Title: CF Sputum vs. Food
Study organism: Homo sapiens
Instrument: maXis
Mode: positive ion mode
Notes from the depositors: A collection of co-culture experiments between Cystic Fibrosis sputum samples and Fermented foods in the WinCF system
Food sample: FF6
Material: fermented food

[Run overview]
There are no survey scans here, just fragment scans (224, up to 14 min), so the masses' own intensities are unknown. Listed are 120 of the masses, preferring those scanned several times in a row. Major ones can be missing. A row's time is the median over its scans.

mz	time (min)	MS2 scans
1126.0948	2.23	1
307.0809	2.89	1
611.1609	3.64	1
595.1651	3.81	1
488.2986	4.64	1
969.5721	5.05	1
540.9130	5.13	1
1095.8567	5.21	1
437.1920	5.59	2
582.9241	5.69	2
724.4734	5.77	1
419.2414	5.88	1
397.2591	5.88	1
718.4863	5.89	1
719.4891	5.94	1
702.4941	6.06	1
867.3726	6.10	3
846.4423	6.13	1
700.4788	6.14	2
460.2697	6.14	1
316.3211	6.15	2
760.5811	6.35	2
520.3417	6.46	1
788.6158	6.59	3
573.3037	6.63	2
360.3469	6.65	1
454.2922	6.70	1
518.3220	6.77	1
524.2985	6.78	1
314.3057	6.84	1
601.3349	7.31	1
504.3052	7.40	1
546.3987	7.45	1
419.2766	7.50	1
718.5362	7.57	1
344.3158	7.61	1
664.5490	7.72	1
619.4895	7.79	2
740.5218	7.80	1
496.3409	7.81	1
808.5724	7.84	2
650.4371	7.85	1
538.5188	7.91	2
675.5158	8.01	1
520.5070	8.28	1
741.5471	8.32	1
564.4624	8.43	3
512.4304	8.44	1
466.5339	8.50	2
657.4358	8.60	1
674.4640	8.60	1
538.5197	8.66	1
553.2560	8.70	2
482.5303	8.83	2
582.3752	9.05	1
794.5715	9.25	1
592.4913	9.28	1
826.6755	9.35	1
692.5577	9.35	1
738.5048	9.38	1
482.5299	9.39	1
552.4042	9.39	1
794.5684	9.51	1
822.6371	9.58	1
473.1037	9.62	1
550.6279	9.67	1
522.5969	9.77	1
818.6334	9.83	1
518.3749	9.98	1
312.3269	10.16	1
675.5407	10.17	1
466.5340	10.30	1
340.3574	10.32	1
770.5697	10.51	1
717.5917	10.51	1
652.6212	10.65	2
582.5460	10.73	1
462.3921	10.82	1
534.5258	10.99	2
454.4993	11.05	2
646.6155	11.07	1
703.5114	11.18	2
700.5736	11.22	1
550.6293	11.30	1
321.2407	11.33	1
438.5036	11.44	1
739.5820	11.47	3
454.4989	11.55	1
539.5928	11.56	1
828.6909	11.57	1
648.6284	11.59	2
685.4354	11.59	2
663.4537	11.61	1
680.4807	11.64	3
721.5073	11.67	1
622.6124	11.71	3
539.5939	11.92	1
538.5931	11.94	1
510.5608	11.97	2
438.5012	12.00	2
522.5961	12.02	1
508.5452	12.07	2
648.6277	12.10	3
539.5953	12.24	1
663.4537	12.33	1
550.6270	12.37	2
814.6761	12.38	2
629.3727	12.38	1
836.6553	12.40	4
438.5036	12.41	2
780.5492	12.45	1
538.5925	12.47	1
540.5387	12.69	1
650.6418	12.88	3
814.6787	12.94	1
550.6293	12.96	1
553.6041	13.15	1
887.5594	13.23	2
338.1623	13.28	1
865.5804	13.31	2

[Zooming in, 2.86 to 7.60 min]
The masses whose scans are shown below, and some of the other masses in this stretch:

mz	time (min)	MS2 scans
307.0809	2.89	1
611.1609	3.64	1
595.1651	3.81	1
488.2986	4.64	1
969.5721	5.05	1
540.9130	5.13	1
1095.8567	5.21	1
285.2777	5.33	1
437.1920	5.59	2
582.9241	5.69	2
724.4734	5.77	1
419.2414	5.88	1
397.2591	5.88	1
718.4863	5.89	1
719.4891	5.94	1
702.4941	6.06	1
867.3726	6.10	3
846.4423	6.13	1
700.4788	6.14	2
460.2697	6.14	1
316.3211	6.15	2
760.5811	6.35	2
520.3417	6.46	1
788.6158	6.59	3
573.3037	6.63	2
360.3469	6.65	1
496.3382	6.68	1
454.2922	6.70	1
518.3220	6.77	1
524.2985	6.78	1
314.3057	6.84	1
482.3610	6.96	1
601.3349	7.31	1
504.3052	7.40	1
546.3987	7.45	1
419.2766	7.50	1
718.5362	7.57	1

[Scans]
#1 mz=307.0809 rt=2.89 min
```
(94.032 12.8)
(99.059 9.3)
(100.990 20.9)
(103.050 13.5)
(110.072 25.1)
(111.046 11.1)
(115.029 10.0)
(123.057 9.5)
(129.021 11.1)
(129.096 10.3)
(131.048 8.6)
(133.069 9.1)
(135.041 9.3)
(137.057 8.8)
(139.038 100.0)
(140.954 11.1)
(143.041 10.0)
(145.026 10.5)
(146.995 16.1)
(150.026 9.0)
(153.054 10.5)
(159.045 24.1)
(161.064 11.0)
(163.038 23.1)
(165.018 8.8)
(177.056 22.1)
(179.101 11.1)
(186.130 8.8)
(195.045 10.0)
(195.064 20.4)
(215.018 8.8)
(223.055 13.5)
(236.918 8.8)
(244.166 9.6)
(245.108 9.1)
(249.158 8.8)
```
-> The ion is C15H15O7+.

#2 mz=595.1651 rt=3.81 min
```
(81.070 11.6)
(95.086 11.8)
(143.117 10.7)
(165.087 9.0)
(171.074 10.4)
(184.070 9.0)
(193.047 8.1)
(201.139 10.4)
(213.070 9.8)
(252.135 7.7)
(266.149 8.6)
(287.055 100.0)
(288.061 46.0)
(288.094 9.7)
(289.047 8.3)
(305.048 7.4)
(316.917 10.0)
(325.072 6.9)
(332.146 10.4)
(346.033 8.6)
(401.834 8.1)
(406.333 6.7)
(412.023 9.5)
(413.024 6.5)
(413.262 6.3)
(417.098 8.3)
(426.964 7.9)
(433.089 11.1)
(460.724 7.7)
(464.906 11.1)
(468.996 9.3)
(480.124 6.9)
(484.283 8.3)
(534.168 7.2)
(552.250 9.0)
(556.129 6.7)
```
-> [M]+ of C27H31O15; a weak lead is Cyanidin-3-O-rutinoside, CC1OC(OCC2OC(Oc3cc4c(O)cc(O)cc4[o+]c3-c3ccc(O)c(O)c3)C(O)C(O)C2O)C(O)C(O)C1O or something close to it. Class: Flavonoids.
Peaks: 81.070 = C6H9+; 95.086 = C7H11+; 213.070 = C17H9+; 287.055 = C15H11O6+; 325.072 = C18H13O6+; 332.146 = C15H24O8+•; 417.098 = C24H17O7+

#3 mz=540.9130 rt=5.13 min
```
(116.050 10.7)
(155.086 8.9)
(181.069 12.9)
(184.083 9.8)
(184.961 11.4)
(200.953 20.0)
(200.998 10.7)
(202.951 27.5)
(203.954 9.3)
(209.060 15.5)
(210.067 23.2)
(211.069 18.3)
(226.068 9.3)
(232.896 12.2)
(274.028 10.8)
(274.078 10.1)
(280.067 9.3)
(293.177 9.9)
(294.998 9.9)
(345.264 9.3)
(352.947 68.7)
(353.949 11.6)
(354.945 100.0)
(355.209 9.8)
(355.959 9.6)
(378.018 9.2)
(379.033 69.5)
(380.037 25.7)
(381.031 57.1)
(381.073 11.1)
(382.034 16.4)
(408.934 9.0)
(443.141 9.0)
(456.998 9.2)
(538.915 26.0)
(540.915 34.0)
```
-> Small ions: 155.086 C12H11+, 116.050 C8H6N+. No formula scored well. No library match.

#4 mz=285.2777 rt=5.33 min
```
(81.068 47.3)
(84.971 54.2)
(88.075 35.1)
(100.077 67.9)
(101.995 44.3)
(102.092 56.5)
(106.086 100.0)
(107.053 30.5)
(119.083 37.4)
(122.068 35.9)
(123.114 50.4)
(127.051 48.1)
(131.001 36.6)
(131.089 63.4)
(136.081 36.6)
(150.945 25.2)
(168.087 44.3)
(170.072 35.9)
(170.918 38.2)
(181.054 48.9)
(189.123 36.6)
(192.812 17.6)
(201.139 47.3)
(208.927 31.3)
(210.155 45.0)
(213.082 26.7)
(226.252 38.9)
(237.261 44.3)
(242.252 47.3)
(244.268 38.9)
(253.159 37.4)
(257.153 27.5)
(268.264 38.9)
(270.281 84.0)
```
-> No formula scored well. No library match.

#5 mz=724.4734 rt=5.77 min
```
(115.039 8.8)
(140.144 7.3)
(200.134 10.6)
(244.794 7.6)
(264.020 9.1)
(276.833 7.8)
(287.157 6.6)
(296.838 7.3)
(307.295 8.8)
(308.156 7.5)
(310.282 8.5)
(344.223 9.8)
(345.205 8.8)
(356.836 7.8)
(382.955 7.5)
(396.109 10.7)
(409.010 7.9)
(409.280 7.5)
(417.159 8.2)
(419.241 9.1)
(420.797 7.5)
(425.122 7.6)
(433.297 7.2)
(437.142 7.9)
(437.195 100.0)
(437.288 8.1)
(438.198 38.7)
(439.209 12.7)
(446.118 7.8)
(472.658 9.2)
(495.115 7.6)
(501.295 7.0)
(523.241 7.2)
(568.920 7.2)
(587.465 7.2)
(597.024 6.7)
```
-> Small ions: 140.144 C9H18N+, 115.039 C5H7O3+. No formula scored well. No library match.

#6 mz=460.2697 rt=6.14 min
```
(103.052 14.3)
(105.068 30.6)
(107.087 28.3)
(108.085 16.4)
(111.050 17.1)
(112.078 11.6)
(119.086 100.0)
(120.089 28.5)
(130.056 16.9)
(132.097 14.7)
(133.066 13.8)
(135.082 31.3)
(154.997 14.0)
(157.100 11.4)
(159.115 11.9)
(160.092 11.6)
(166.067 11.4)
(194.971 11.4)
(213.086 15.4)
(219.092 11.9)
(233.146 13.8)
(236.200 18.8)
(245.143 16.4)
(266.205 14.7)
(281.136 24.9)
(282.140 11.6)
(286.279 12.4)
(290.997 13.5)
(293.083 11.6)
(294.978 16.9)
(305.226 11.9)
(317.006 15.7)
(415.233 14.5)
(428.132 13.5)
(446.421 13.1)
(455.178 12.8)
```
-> The ion is C26H38NO6+. A better scan would help confirm this. Some main peaks are unassigned, so the spectrum may be mixed.

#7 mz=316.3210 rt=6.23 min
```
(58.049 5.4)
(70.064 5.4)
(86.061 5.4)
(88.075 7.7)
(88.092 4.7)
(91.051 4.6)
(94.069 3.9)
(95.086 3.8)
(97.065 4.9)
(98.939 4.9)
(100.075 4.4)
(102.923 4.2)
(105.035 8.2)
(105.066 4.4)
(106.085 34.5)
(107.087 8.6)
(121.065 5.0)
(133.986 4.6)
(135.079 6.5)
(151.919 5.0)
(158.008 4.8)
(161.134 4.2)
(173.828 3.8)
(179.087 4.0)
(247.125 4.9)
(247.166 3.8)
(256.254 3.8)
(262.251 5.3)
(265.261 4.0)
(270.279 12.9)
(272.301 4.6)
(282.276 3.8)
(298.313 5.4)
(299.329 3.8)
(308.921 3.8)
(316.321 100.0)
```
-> Tentative composition C19H42NO2+.

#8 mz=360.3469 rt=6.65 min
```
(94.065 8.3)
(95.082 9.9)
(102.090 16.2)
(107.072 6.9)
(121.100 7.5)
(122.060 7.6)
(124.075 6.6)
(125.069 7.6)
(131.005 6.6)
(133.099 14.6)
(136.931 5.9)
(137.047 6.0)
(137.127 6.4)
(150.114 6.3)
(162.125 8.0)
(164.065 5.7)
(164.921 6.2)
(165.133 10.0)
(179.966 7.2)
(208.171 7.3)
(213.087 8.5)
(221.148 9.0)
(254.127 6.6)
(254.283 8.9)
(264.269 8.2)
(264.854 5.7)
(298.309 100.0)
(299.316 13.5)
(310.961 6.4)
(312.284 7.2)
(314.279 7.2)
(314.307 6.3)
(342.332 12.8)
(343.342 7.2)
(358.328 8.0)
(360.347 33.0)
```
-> The ion is C21H46NO3+.

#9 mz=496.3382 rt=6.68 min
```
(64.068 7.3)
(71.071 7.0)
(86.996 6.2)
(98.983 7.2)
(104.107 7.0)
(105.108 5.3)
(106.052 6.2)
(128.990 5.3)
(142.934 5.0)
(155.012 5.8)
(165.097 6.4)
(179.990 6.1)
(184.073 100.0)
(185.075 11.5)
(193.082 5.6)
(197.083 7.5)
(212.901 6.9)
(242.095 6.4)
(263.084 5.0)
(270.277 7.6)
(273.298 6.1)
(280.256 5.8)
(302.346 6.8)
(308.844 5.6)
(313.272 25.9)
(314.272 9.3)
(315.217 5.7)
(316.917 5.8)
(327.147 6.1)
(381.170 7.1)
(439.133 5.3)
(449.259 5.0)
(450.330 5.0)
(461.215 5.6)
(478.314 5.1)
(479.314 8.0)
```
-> Level 3: LPC 16:0 | C24H50NO7P | [M+H]+.
Peaks: 104.107 = C5H14NO+; 155.012 = C3H8O5P+; 242.095 = C11H17NO3P+; 479.314 = C24H48O7P+ loss of NH3

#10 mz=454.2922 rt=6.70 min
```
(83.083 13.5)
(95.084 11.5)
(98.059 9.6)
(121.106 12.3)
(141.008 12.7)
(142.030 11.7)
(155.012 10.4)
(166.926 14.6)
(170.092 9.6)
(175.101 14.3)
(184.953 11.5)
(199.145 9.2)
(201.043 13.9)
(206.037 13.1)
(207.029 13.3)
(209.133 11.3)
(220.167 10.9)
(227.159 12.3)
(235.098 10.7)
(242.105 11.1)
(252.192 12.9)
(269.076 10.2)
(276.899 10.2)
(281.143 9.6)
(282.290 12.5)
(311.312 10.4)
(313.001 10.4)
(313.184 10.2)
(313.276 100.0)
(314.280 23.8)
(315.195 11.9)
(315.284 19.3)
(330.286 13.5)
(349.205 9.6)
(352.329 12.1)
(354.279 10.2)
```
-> Level 3: LPE 16:0 | C21H44NO7P | [M+H]+.
Peaks: 209.133 = C16H17+; 235.098 = C13H15O4+; 315.195 = C13H32O6P+ loss of C8H13NO; 354.279 = C17H41NO4P+ loss of C4H4O3

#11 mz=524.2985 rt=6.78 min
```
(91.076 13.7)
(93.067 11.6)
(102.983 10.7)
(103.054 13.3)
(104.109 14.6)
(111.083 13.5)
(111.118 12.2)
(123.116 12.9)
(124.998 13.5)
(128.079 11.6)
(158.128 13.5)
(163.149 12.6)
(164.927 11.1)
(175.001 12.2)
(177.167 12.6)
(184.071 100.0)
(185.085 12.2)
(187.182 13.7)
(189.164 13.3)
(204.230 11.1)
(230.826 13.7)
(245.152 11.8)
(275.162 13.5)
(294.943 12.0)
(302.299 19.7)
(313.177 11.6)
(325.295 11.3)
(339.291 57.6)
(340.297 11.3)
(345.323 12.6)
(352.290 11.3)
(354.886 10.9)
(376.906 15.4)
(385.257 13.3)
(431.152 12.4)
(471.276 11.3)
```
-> C24H47NO9P+; most likely C24H46NO9P as [M+H]+. No structure assigned.

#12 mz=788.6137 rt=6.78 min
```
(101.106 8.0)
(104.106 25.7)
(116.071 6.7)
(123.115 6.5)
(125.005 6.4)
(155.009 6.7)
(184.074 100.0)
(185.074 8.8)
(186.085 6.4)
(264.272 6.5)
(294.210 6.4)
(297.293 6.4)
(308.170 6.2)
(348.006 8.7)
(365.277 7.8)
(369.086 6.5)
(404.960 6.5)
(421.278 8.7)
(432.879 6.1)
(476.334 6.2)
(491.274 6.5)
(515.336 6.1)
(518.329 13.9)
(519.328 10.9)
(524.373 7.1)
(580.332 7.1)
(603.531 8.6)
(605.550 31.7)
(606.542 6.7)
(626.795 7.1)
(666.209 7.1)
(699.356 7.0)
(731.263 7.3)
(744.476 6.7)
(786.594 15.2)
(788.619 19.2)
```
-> PC 36:1, C44H86NO8P, [M+H]+; phosphatidylcholine by its class-specific fragments.
Peaks: 116.071 = C5H10NO2+; 524.373 = C26H55NO7P+; 605.550 = C39H73O4+ loss of C5H14NO4P; 788.619 = precursor

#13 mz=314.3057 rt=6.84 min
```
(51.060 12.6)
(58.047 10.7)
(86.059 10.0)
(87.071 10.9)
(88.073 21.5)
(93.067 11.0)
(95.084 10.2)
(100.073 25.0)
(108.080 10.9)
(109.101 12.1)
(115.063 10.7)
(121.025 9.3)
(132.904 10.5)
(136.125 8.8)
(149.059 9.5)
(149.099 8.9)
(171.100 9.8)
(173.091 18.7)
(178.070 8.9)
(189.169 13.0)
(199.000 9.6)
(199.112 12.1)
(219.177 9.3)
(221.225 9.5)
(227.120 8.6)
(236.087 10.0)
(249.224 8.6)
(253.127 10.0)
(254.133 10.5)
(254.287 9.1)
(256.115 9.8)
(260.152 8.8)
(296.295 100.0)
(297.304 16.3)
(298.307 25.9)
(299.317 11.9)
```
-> The ion is C19H40NO2+. Some main peaks are unassigned, so the spectrum may be mixed.

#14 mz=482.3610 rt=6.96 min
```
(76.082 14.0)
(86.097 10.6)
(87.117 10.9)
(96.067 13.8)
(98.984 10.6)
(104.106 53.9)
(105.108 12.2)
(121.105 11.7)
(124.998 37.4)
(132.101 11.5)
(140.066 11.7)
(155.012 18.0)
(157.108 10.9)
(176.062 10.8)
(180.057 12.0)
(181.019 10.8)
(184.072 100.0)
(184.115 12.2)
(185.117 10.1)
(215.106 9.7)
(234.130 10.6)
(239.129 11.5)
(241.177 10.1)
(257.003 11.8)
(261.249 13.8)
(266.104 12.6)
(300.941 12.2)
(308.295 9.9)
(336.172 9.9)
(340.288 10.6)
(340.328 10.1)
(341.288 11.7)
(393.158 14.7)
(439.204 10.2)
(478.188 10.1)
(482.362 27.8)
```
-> Small ions: 87.117 C6H15+, 86.097 C5H12N+. No formula scored well. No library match.

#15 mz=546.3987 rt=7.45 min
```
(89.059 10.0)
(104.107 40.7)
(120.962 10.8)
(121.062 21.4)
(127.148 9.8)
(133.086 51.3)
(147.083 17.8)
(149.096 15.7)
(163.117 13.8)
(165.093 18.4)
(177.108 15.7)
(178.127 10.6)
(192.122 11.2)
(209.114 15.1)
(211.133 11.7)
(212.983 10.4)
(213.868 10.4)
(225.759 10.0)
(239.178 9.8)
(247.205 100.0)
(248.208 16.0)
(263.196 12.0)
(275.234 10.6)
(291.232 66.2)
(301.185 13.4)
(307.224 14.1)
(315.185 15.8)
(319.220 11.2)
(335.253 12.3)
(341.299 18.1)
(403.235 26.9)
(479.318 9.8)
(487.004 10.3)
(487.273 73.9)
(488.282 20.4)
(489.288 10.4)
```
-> Tentative composition C29H56NO8+. A better scan would help confirm this.

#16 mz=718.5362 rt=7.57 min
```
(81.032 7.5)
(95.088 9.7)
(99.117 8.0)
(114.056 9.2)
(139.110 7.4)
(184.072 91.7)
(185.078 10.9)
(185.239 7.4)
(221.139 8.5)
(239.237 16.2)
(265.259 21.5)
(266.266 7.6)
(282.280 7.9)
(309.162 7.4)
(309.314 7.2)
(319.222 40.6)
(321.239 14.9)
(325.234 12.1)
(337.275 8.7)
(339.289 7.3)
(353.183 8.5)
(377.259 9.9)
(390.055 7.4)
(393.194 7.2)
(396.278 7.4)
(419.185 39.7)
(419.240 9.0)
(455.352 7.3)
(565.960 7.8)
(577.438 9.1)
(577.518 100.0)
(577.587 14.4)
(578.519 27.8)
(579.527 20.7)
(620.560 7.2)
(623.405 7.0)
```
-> The ion is C39H77NO8P+.

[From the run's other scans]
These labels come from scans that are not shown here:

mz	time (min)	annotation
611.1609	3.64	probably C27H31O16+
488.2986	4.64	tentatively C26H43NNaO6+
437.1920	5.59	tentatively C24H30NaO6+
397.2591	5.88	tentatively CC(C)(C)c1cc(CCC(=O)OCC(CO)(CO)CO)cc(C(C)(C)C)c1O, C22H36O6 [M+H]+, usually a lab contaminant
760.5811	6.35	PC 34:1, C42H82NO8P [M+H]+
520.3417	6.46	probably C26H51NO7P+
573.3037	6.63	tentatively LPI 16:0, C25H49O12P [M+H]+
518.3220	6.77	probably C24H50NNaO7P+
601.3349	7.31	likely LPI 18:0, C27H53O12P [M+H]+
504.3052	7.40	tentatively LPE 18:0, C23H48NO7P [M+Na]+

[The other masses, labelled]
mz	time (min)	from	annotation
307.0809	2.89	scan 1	probably C15H15O7+
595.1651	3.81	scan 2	tentatively Cyanidin-3-O-rutinoside or an isomer, C27H31O15 [M]+
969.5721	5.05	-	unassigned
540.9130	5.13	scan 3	unassigned
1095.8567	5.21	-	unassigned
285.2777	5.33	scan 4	unassigned
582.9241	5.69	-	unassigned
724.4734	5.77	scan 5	unassigned
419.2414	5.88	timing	probably [M+Na]+ of the molecule that gives 397.2591 (C22H36O6), usually a lab contaminant
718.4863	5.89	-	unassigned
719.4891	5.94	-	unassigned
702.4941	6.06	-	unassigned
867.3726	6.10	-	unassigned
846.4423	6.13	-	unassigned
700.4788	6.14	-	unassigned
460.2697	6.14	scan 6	probably C26H38NO6+ (the spectrum may be mixed)
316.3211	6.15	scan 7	tentatively C19H42NO2+
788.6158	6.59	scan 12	PC 36:1, C44H86NO8P [M+H]+
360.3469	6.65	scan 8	probably C21H46NO3+
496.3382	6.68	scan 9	LPC 16:0, C24H50NO7P [M+H]+
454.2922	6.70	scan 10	LPE 16:0, C21H44NO7P [M+H]+
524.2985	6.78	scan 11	probably C24H46NO9P [M+H]+
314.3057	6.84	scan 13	probably C19H40NO2+ (the spectrum may be mixed)
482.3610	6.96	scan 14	unassigned
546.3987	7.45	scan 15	tentatively C29H56NO8+
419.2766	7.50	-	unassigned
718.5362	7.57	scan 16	probably C39H77NO8P+

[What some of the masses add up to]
- At 5.88 min, 2 masses probably come from one molecule, tentatively CC(C)(C)c1cc(CCC(=O)OCC(CO)(CO)CO)cc(C(C)(C)C)c1O (C22H36O6), usually a lab contaminant: 397.2591 [M+H]+ and 419.2414 [M+Na]+.